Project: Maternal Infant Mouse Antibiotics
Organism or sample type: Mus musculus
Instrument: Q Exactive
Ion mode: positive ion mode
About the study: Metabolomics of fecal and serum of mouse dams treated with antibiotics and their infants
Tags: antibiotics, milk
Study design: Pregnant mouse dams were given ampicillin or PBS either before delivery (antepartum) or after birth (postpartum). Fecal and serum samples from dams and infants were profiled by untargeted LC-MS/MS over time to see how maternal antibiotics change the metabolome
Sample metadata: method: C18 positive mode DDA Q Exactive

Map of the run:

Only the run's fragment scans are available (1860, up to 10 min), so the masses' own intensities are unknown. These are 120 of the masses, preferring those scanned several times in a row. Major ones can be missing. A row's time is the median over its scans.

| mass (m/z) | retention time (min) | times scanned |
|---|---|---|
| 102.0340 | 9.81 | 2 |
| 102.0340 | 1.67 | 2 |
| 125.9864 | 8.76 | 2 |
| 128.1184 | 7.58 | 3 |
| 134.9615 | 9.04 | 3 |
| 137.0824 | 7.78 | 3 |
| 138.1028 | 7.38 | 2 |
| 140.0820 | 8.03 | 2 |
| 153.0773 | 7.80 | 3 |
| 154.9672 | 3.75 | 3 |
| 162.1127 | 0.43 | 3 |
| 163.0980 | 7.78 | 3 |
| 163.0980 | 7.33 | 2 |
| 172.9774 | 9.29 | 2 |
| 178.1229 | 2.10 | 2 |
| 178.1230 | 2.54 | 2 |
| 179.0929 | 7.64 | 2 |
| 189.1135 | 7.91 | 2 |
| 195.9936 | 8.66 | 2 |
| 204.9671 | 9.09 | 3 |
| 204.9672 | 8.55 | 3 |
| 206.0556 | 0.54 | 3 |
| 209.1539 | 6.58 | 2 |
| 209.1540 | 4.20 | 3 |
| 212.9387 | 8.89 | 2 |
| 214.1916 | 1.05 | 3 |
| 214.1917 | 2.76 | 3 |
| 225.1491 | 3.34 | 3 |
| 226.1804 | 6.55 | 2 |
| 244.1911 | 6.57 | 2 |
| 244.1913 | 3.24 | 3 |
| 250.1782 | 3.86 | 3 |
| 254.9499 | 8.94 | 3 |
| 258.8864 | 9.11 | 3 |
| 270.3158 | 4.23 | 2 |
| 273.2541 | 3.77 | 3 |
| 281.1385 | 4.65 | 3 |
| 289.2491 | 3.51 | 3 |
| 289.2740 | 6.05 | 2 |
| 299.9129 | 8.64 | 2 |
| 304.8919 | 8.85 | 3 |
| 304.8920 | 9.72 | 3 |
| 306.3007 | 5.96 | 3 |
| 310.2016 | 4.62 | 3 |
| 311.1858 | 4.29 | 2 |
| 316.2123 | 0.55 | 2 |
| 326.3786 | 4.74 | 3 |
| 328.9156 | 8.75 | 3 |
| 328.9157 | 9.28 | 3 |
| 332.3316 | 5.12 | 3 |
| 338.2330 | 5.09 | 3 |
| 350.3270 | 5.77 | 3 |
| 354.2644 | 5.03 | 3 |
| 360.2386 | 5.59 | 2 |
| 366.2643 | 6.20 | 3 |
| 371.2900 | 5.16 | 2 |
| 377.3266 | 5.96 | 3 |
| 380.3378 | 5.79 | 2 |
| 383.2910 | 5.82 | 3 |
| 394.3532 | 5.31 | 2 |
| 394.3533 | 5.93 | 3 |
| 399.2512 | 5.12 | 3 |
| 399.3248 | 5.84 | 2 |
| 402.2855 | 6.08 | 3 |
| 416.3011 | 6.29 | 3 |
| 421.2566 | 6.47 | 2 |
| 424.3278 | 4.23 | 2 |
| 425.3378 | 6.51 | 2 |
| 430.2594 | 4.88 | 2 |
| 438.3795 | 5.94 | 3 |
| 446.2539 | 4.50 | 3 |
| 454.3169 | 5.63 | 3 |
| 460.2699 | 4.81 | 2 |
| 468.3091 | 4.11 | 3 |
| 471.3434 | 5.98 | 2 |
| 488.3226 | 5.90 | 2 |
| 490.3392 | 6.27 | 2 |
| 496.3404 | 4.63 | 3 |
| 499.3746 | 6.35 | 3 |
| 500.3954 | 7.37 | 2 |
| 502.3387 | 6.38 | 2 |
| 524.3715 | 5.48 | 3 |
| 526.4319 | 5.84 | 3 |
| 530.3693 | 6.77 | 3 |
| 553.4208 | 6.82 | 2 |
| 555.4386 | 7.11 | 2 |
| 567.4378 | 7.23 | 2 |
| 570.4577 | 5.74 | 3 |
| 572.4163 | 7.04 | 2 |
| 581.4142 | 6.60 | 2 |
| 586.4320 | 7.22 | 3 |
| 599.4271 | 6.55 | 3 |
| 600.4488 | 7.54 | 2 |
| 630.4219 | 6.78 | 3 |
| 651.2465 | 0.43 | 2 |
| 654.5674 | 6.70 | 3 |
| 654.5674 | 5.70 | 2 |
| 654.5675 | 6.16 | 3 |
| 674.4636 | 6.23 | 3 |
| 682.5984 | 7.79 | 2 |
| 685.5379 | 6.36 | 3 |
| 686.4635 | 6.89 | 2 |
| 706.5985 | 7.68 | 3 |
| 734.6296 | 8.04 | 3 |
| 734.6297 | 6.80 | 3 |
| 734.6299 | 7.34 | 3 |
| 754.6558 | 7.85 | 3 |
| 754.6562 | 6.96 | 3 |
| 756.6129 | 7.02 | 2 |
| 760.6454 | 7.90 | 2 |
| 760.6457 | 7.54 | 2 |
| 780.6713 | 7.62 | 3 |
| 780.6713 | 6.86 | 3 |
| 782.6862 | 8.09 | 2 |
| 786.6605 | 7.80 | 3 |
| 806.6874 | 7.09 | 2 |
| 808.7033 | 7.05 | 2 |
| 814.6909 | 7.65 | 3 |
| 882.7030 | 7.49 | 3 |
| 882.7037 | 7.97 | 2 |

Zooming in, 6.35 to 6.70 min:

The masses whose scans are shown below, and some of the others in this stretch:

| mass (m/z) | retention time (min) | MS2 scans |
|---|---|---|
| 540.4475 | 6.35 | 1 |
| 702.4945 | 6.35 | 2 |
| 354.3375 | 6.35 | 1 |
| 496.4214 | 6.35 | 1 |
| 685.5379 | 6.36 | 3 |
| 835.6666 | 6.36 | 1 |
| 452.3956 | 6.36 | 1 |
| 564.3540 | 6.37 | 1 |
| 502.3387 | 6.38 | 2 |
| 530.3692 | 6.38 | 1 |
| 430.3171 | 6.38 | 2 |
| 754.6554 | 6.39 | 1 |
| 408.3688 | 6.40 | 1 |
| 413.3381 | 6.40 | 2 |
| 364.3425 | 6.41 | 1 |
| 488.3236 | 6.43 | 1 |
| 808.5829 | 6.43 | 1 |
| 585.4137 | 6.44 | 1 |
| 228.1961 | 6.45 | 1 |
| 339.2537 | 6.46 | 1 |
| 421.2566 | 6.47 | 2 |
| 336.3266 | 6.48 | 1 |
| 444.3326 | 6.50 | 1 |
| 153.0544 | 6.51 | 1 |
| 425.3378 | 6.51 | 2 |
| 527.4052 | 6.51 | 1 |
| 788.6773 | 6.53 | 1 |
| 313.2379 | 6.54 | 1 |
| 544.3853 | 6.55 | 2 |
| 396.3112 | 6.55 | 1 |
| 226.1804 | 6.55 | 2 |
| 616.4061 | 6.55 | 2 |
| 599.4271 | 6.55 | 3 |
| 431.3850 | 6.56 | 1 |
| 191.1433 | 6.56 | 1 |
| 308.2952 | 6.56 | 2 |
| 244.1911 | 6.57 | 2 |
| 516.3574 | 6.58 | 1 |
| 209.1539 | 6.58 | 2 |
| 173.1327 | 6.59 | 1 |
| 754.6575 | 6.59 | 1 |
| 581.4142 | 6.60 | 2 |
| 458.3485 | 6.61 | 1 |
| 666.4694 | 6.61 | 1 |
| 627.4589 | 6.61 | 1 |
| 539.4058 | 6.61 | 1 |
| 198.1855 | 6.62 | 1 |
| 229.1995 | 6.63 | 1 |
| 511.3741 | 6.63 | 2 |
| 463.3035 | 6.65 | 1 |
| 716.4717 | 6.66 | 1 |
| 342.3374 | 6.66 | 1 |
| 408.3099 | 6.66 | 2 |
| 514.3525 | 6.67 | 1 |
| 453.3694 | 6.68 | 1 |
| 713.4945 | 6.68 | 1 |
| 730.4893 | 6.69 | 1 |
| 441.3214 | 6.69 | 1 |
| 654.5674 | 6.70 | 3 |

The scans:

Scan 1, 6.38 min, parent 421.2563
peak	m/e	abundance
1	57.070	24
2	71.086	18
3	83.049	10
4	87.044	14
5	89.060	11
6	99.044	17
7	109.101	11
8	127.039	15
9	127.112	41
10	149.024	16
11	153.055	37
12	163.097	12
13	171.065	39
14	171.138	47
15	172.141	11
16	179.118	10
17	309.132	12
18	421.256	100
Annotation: Best ion formula, uncertain: C22H38NaO6+. This ion alone may not settle the call. Confidence 0.68.
Assigned peaks: 421.256 C22H38NaO6+ precursor | 309.132 C14H22NaO6+ | 171.138 C10H19O2+ | 171.065 C8H11O4+ | 163.097 C7H15O4+ | 153.055 C8H9O3+ | 149.024 C8H5O3+ | 127.112 C8H15O+ | 127.039 C6H7O3+ | 109.101 C8H13+ | 99.044 C5H7O2+ | 87.044 C4H7O2+ | 83.049 C5H7O+ | 71.086 C5H11+ | 57.070 C4H9+

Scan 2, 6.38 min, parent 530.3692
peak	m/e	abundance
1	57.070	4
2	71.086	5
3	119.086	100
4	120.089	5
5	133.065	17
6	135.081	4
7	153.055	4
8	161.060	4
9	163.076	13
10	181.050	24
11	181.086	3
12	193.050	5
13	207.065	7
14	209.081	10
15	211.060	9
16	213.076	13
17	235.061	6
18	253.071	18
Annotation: Best ion formula, uncertain: C28H52NO8+. Confidence 0.54.
Assigned peaks: 253.071 C12H13O6+ | 235.061 C12H11O5+ | 213.076 C10H13O5+ | 211.060 C10H11O5+ | 209.081 C11H13O4+ | 207.065 C11H11O4+ | 193.050 C10H9O4+ | 181.050 C9H9O4+ | 163.076 C10H11O2+ | 153.055 C8H9O3+ | 135.081 C9H11O+ | 133.065 C9H9O+ | 119.086 C9H11+ | 71.086 C5H11+

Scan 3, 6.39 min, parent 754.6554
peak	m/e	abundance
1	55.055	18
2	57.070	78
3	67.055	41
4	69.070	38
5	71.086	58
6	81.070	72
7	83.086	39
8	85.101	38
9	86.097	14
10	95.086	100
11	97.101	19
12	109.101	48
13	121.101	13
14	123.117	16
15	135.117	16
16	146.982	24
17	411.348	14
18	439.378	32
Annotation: Best ion formula, uncertain: C45H88NO7+.
Assigned peaks: 439.378 C27H51O4+ | 411.348 C25H47O4+ | 135.117 C10H15+ | 123.117 C9H15+ | 121.101 C9H13+ | 109.101 C8H13+ | 97.101 C7H13+ | 95.086 C7H11+ | 85.101 C6H13+ | 83.086 C6H11+ | 81.070 C6H9+ | 71.086 C5H11+ | 69.070 C5H9+ | 67.055 C5H7+ | 57.070 C4H9+ | 55.055 C4H7+

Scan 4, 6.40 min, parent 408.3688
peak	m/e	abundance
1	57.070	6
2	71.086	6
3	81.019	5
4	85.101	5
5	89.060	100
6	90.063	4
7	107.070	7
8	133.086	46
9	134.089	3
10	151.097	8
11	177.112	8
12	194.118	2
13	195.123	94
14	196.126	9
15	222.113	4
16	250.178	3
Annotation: Tentatively 2-[2-[2-(2-tetradecoxyethoxy)ethoxy]ethoxy]ethanol, CCCCCCCCCCCCCCOCCOCCOCCOCCO or a related isomer (C22H46O5, [M+NH4]+). Confidence 0.63.
Assigned peaks: 195.123 C8H19O5+ | 151.097 C6H15O4+ | 107.070 C4H11O3+ | 85.101 C6H13+ | 71.086 C5H11+ | 57.070 C4H9+

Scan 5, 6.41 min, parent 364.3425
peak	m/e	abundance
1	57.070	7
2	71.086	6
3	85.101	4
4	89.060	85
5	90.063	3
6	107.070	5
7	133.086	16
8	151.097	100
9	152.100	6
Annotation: Tentatively 2-[2-(2-tetradecoxyethoxy)ethoxy]ethanol, CCCCCCCCCCCCCCOCCOCCOCCO or a related isomer (C20H42O4, [M+NH4]+). Confidence 0.60. Likely class: Organooxygen compounds.
Assigned peaks: 151.097 C6H15O4+ | 107.070 C4H11O3+ | 71.086 C5H11+ | 57.070 C4H9+

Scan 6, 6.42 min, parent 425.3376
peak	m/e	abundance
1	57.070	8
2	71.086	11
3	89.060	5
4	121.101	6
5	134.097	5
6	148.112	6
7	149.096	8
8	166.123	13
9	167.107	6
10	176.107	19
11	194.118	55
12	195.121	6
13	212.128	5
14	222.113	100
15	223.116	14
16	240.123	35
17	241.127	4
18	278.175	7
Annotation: C24H45N2O4+; most likely C24H41NO4 as [M+NH4]+. No structure assigned. Confidence 0.94.
Assigned peaks: 240.123 C12H18NO4+ | 222.113 C12H16NO3+ | 212.128 C11H18NO3+ | 194.118 C11H16NO2+ | 176.107 C11H14NO+ | 167.107 C10H15O2+ | 166.123 C10H16NO+ | 149.096 C10H13O+ | 148.112 C10H14N+ | 134.097 C9H12N+ | 121.101 C9H13+ | 71.086 C5H11+ | 57.070 C4H9+

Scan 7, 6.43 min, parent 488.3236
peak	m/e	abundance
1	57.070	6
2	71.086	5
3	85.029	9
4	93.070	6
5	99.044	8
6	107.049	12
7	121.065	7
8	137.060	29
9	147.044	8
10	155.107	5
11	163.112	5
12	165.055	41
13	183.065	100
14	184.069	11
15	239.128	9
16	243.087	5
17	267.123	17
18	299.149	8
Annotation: Low-mass fragments fit 163.112 C11H15O+, 155.107 C9H15O2+, 137.060 C8H9O2+, 121.065 C8H9O+, 107.049 C7H7O+, 99.044 C5H7O2+, 93.070 C7H9+, 85.029 C4H5O2+, 71.086 C5H11+, 57.070 C4H9+.

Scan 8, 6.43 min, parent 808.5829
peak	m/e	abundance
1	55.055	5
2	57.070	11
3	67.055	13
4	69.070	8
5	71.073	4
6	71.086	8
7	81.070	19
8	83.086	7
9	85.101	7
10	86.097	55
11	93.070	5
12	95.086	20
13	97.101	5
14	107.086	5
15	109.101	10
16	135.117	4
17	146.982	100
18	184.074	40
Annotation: Best ion formula, uncertain: C44H84NNaO8P+. Confidence 0.52.
Assigned peaks: 146.982 C2H5NaO4P+ | 135.117 C10H15+ | 109.101 C8H13+ | 107.086 C8H11+ | 97.101 C7H13+ | 95.086 C7H11+ | 93.070 C7H9+ | 86.097 C5H12N+ | 85.101 C6H13+ | 83.086 C6H11+ | 81.070 C6H9+ | 71.086 C5H11+ | 69.070 C5H9+ | 67.055 C5H7+ | 57.070 C4H9+ | 55.055 C4H7+

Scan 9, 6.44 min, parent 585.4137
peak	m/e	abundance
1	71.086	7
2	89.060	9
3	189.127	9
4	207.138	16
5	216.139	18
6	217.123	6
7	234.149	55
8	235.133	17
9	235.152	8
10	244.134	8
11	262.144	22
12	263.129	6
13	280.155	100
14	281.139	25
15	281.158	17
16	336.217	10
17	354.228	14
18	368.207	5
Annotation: Low-mass fragments fit 89.060 C4H9O2+, 71.086 C5H11+.

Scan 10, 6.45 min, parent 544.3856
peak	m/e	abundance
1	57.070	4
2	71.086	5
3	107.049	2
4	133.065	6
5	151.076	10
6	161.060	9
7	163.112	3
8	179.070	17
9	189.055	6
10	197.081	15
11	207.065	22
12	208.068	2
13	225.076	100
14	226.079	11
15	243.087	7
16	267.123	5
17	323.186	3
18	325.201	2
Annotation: Best ion formula, uncertain: C29H54NO8+. This ion alone may not settle the call. Confidence 0.63.
Assigned peaks: 267.123 C14H19O5+ | 243.087 C11H15O6+ | 225.076 C11H13O5+ | 207.065 C11H11O4+ | 197.081 C10H13O4+ | 189.055 C11H9O3+ | 179.070 C10H11O3+ | 161.060 C10H9O2+ | 151.076 C9H11O2+ | 133.065 C9H9O+ | 71.086 C5H11+ | 57.070 C4H9+

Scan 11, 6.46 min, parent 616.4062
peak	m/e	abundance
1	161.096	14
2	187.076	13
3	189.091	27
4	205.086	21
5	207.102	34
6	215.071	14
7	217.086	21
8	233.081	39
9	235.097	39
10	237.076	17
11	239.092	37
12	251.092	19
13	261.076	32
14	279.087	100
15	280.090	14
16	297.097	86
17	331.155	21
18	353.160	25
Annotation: Not annotated.

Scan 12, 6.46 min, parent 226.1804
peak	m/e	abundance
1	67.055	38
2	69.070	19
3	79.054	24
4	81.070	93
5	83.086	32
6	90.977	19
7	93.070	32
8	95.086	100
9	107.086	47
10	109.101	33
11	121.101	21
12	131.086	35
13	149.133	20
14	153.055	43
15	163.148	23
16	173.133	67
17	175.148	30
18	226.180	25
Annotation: The ion is C13H24NO2+. Confidence 1.00.
Assigned peaks: 226.180 C13H24NO2+ precursor | 173.133 C13H17+ | 163.148 C12H19+ | 149.133 C11H17+ | 131.086 C10H11+ | 121.101 C9H13+ | 109.101 C8H13+ | 107.086 C8H11+ | 95.086 C7H11+ | 93.070 C7H9+ | 83.086 C6H11+ | 81.070 C6H9+ | 79.054 C6H7+ | 69.070 C5H9+ | 67.055 C5H7+

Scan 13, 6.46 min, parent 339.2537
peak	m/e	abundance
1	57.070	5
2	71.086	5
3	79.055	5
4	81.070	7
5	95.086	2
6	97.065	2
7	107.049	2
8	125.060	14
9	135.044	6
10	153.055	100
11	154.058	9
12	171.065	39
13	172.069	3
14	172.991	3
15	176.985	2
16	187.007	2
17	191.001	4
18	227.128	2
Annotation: C20H35O4+; most likely C20H34O4 as [M+H]+. No structure assigned. Confidence 0.95.
Assigned peaks: 171.065 C8H11O4+ | 153.055 C8H9O3+ | 135.044 C8H7O2+ | 125.060 C7H9O2+ | 81.070 C6H9+ | 79.055 C6H7+ | 71.086 C5H11+ | 57.070 C4H9+

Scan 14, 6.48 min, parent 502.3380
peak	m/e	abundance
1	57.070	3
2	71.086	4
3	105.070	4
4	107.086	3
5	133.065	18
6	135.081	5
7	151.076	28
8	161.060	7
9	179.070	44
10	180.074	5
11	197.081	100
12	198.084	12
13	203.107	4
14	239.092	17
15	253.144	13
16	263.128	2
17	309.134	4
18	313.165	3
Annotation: Best ion formula, uncertain: C26H48NO8+. Confidence 0.56.
Assigned peaks: 253.144 C14H21O4+ | 239.092 C12H15O5+ | 203.107 C13H15O2+ | 197.081 C10H13O4+ | 179.070 C10H11O3+ | 161.060 C10H9O2+ | 151.076 C9H11O2+ | 135.081 C9H11O+ | 133.065 C9H9O+

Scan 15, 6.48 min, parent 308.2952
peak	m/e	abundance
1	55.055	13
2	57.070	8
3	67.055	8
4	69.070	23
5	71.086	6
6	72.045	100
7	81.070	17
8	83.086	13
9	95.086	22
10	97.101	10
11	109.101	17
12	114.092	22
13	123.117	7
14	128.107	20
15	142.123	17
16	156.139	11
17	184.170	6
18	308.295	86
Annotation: A weak lead: FA 18:2 amide of dimethylamine, C20H37NO, [M+H]+. Confidence 0.60.
Assigned peaks: 308.295 C20H38NO+ precursor | 184.170 C11H22NO+ | 156.139 C9H18NO+ | 142.123 C8H16NO+ | 128.107 C7H14NO+ | 123.117 C9H15+ | 114.092 C6H12NO+ | 109.101 C8H13+ | 97.101 C7H13+ | 95.086 C7H11+ | 83.086 C6H11+ | 81.070 C6H9+ | 72.045 C3H6NO+ | 71.086 C5H11+ | 69.070 C5H9+ | 67.055 C5H7+ | 57.070 C4H9+ | 55.055 C4H7+

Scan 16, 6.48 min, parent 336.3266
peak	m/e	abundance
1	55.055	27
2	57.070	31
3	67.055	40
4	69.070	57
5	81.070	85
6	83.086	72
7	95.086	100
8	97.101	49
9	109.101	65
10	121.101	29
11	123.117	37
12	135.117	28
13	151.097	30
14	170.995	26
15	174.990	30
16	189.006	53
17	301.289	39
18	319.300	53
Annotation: A weak lead: FA 22:2 amide, C22H41NO, [M+H]+. Confidence 0.59.
Assigned peaks: 319.300 C22H39O+ | 301.289 C22H37+ | 135.117 C10H15+ | 123.117 C9H15+ | 121.101 C9H13+ | 109.101 C8H13+ | 97.101 C7H13+ | 95.086 C7H11+ | 83.086 C6H11+ | 81.070 C6H9+ | 69.070 C5H9+ | 67.055 C5H7+ | 57.070 C4H9+ | 55.055 C4H7+

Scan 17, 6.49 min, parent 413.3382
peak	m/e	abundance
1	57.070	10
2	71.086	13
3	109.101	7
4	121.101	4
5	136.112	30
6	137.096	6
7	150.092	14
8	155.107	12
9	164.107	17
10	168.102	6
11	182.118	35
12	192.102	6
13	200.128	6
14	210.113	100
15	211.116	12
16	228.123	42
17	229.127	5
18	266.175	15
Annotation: Best ion formula, uncertain: C23H45N2O4+. Confidence 0.78.
Assigned peaks: 228.123 C11H18NO4+ | 210.113 C11H16NO3+ | 200.128 C10H18NO3+ | 192.102 C11H14NO2+ | 182.118 C10H16NO2+ | 168.102 C9H14NO2+ | 164.107 C10H14NO+ | 155.107 C9H15O2+ | 150.092 C9H12NO+ | 137.096 C9H13O+ | 136.112 C9H14N+ | 121.101 C9H13+ | 109.101 C8H13+ | 71.086 C5H11+ | 57.070 C4H9+

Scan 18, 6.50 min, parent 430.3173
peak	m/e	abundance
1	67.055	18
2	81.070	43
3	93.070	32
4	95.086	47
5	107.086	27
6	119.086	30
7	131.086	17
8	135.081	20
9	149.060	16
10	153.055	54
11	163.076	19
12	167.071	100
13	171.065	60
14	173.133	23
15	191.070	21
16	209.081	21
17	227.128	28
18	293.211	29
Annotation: C23H44NO6+; most likely C23H40O6 as [M+NH4]+. No structure assigned. This scan alone may not settle the call. Confidence 0.85.
Assigned peaks: 227.128 C12H19O4+ | 209.081 C11H13O4+ | 191.070 C11H11O3+ | 173.133 C13H17+ | 171.065 C8H11O4+ | 167.071 C9H11O3+ | 163.076 C10H11O2+ | 153.055 C8H9O3+ | 149.060 C9H9O2+ | 135.081 C9H11O+ | 131.086 C10H11+ | 119.086 C9H11+ | 107.086 C8H11+ | 95.086 C7H11+ | 93.070 C7H9+ | 81.070 C6H9+ | 67.055 C5H7+

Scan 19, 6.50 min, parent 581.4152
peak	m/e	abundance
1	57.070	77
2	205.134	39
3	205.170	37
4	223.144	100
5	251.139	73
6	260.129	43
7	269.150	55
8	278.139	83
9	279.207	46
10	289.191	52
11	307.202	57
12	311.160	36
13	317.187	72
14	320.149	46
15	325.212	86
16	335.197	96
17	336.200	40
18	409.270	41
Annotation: Low-mass fragments fit 57.070 C4H9+.

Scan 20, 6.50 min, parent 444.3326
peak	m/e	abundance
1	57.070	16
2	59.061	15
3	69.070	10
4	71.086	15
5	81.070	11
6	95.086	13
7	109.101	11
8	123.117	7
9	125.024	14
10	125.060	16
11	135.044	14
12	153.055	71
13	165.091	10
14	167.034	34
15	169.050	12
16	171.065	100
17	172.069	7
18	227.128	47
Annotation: C24H46NO6+; most likely C24H42O6 as [M+NH4]+. No structure assigned. Confidence 0.92. Likely class: Fatty Acyls. This scan alone may not settle the call.
Possible structures for C24H42O6 [M+NH4]+ (probability): CCCCCC=CCC(OC(C)=O)C(CCCCCCCC(=O)OCC)OC(C)=O (in silico), p=0.13 | none of these, p=0.87
Assigned peaks: 227.128 C12H19O4+ | 171.065 C8H11O4+ | 169.050 C8H9O4+ | 167.034 C8H7O4+ | 165.091 C10H13O2+ | 153.055 C8H9O3+ | 135.044 C8H7O2+ | 125.060 C7H9O2+ | 125.024 C6H5O3+ | 123.117 C9H15+ | 109.101 C8H13+ | 95.086 C7H11+ | 81.070 C6H9+ | 71.086 C5H11+ | 69.070 C5H9+ | 57.070 C4H9+

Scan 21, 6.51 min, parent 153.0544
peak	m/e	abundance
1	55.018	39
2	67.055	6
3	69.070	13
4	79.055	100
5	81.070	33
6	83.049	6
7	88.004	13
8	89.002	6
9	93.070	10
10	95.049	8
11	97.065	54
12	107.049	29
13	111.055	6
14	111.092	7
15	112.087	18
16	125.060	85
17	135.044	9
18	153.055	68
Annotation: The ion is C8H9O3+. Confidence 1.00.
Assigned peaks: 153.055 C8H9O3+ precursor | 135.044 C8H7O2+ | 125.060 C7H9O2+ | 107.049 C7H7O+ | 97.065 C6H9O+ | 95.049 C6H7O+ | 83.049 C5H7O+ | 81.070 C6H9+ | 79.055 C6H7+ | 69.070 C5H9+ | 67.055 C5H7+ | 55.018 C3H3O+

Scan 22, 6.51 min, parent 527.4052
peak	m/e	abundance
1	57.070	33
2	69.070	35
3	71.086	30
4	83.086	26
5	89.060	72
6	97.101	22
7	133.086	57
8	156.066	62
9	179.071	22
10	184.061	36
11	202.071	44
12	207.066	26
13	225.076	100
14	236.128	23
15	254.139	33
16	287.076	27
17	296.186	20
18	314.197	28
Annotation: Low-mass fragments fit 156.066 C7H10NO3+, 133.086 C6H13O3+, 97.101 C7H13+, 89.060 C4H9O2+, 83.086 C6H11+, 71.086 C5H11+, 69.070 C5H9+.

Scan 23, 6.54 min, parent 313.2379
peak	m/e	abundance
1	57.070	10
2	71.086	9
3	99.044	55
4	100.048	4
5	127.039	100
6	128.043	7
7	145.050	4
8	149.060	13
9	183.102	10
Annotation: C18H33O4+; most likely C18H32O4 as [M+H]+. No structure assigned. Confidence 0.92.
Assigned peaks: 183.102 C10H15O3+ | 149.060 C9H9O2+ | 145.050 C6H9O4+ | 127.039 C6H7O3+ | 99.044 C5H7O2+ | 71.086 C5H11+ | 57.070 C4H9+

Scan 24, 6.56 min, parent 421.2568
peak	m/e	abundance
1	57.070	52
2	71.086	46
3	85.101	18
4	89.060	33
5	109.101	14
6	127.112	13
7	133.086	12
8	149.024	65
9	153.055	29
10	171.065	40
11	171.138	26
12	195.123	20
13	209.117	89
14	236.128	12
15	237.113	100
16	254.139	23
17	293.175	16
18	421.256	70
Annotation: C22H38NaO6+; most likely C22H38O6 as [M+Na]+. No structure assigned. This scan alone may not settle the call. Confidence 0.72.
Assigned peaks: 421.256 C22H38NaO6+ precursor | 293.175 C17H25O4+ | 237.113 C13H17O4+ | 209.117 C12H17O3+ | 195.123 C8H19O5+ | 171.138 C10H19O2+ | 171.065 C8H11O4+ | 153.055 C8H9O3+ | 149.024 C8H5O3+ | 127.112 C8H15O+ | 109.101 C8H13+ | 85.101 C6H13+ | 71.086 C5H11+ | 57.070 C4H9+

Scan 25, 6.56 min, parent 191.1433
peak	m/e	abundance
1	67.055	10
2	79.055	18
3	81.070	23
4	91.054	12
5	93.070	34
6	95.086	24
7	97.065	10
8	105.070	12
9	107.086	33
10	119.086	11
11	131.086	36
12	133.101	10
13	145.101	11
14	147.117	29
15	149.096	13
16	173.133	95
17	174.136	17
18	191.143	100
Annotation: The ion is C13H19O+. Confidence 1.00.
Assigned peaks: 191.143 C13H19O+ precursor | 173.133 C13H17+ | 149.096 C10H13O+ | 147.117 C11H15+ | 145.101 C11H13+ | 133.101 C10H13+ | 131.086 C10H11+ | 119.086 C9H11+ | 107.086 C8H11+ | 105.070 C8H9+ | 97.065 C6H9O+ | 95.086 C7H11+ | 93.070 C7H9+ | 91.054 C7H7+ | 81.070 C6H9+ | 79.055 C6H7+ | 67.055 C5H7+

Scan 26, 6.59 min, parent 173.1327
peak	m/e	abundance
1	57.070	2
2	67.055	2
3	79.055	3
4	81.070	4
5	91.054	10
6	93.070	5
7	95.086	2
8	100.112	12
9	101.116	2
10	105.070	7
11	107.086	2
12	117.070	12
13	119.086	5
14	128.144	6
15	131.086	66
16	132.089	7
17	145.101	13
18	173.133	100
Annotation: The ion is C13H17+. Confidence 0.99.
Assigned peaks: 173.133 C13H17+ precursor | 145.101 C11H13+ | 131.086 C10H11+ | 119.086 C9H11+ | 117.070 C9H9+ | 105.070 C8H9+ | 93.070 C7H9+ | 91.054 C7H7+ | 81.070 C6H9+ | 79.055 C6H7+

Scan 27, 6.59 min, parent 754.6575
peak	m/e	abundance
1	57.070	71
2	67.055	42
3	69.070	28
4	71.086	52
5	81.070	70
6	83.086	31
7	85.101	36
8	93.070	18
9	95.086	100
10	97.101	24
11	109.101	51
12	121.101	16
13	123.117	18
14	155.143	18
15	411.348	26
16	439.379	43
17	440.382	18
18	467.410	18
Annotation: Best ion formula, uncertain: C45H88NO7+.
Assigned peaks: 467.410 C29H55O4+ | 439.379 C27H51O4+ | 411.348 C25H47O4+ | 155.143 C10H19O+ | 123.117 C9H15+ | 121.101 C9H13+ | 109.101 C8H13+ | 97.101 C7H13+ | 95.086 C7H11+ | 93.070 C7H9+ | 85.101 C6H13+ | 83.086 C6H11+ | 81.070 C6H9+ | 71.086 C5H11+ | 69.070 C5H9+ | 67.055 C5H7+ | 57.070 C4H9+

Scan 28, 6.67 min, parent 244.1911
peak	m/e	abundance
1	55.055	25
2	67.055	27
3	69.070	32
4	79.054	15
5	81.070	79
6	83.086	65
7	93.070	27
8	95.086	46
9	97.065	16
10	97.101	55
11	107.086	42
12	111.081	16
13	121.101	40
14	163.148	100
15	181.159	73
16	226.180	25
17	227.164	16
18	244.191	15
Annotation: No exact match. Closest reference: Brassylic acid, O=C(O)CCCCCCCCCCCC(=O)O ([M+H]+ 245.1747), shifted by -0.9840 (+HN -O). Ion C13H26NO3+, neutral C13H25NO3. Probably O replaced by NH (such as acid to amide); the site is not known. Treat the relationship as a lead only.
Assigned peaks: 244.191 C13H26NO3+ precursor | 227.164 C13H23O3+ | 226.180 C13H24NO2+ | 181.159 C12H21O+ | 163.148 C12H19+ | 121.101 C9H13+ | 111.081 C7H11O+ | 107.086 C8H11+ | 97.101 C7H13+ | 97.065 C6H9O+ | 95.086 C7H11+ | 93.070 C7H9+ | 83.086 C6H11+ | 81.070 C6H9+ | 79.054 C6H7+ | 69.070 C5H9+ | 67.055 C5H7+ | 55.055 C4H7+

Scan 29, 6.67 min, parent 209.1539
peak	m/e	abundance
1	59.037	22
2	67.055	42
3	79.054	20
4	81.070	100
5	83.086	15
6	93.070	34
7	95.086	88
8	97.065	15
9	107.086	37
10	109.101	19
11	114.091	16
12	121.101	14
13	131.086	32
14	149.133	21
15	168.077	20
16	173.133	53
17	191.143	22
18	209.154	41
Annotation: The ion is C13H21O2+. Confidence 1.00.
Assigned peaks: 209.154 C13H21O2+ precursor | 191.143 C13H19O+ | 173.133 C13H17+ | 149.133 C11H17+ | 131.086 C10H11+ | 121.101 C9H13+ | 109.101 C8H13+ | 107.086 C8H11+ | 97.065 C6H9O+ | 95.086 C7H11+ | 93.070 C7H9+ | 83.086 C6H11+ | 81.070 C6H9+ | 79.054 C6H7+ | 67.055 C5H7+

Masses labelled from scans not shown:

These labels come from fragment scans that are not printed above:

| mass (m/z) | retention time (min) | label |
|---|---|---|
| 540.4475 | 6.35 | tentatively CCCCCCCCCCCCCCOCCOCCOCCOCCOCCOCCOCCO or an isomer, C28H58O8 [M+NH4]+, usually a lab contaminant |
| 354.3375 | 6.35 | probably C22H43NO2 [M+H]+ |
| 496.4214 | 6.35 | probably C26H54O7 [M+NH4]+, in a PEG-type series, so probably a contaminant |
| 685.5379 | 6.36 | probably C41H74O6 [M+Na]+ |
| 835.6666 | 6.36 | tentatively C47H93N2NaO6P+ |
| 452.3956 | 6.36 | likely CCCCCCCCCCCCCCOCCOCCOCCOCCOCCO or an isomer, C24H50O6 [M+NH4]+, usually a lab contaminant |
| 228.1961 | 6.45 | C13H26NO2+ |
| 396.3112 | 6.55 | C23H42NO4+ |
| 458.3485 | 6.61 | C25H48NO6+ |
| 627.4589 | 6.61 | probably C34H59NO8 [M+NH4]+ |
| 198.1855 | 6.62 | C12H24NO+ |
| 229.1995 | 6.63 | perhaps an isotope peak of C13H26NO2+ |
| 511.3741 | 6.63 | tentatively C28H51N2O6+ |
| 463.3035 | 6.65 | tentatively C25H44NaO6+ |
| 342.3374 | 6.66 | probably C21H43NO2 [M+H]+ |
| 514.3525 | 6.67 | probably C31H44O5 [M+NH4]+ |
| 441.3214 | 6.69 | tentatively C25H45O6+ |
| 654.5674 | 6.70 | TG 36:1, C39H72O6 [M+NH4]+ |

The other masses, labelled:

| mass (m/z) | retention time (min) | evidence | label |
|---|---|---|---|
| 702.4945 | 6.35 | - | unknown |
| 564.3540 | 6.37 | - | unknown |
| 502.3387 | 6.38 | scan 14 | tentatively C26H48NO8+ |
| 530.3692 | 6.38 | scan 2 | tentatively C28H52NO8+ |
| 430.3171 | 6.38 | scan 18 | probably C23H40O6 [M+NH4]+ |
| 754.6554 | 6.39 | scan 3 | tentatively C45H88NO7+ |
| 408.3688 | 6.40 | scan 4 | tentatively 2-[2-[2-(2-tetradecoxyethoxy)ethoxy]ethoxy]ethanol or an isomer, C22H46O5 [M+NH4]+, usually a lab contaminant |
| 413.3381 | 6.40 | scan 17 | tentatively C23H45N2O4+ |
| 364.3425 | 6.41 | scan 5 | tentatively 2-[2-(2-tetradecoxyethoxy)ethoxy]ethanol or an isomer, C20H42O4 [M+NH4]+, usually a lab contaminant |
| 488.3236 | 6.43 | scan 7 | unknown |
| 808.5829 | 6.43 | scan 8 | tentatively C44H84NNaO8P+ |
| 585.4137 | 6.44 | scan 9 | unknown |
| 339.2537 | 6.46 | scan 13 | probably C20H34O4 [M+H]+ |
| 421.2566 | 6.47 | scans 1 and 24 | probably C22H38O6 [M+Na]+ |
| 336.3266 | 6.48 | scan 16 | tentatively FA 22:2 amide, C22H41NO [M+H]+, usually a lab contaminant |
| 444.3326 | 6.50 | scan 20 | probably C24H42O6 [M+NH4]+ |
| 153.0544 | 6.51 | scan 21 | C8H9O3+ |
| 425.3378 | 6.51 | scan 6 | probably C24H41NO4 [M+NH4]+ |
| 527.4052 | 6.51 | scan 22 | unknown |
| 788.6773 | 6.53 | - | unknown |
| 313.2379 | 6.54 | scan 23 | probably C18H32O4 [M+H]+ |
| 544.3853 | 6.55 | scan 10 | tentatively C29H54NO8+ |
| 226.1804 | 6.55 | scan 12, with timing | probably [M+H-H2O]+ of the molecule that gives 244.1911 (C13H25NO3) |
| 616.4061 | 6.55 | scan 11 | unknown |
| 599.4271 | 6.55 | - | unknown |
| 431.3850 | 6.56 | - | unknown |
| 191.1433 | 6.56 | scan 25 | C13H19O+ |
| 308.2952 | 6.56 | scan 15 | tentatively FA 18:2 amide of dimethylamine, C20H37NO [M+H]+ |
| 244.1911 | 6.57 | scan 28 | probably C13H25NO3 [M+H]+ |
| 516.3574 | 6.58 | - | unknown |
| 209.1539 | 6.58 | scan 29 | C13H21O2+ |
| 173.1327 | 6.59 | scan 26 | C13H17+ |
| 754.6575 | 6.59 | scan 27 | tentatively C45H88NO7+ |
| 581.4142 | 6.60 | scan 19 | unknown |
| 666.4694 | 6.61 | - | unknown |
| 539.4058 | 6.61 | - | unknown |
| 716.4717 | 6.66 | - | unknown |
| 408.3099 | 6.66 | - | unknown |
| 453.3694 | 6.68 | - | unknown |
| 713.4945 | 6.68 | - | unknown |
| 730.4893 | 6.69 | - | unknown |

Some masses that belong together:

- At 6.57 min, 2 masses probably come from one molecule, C13H25NO3: 244.1911 [M+H]+ and 226.1804 [M+H-H2O]+.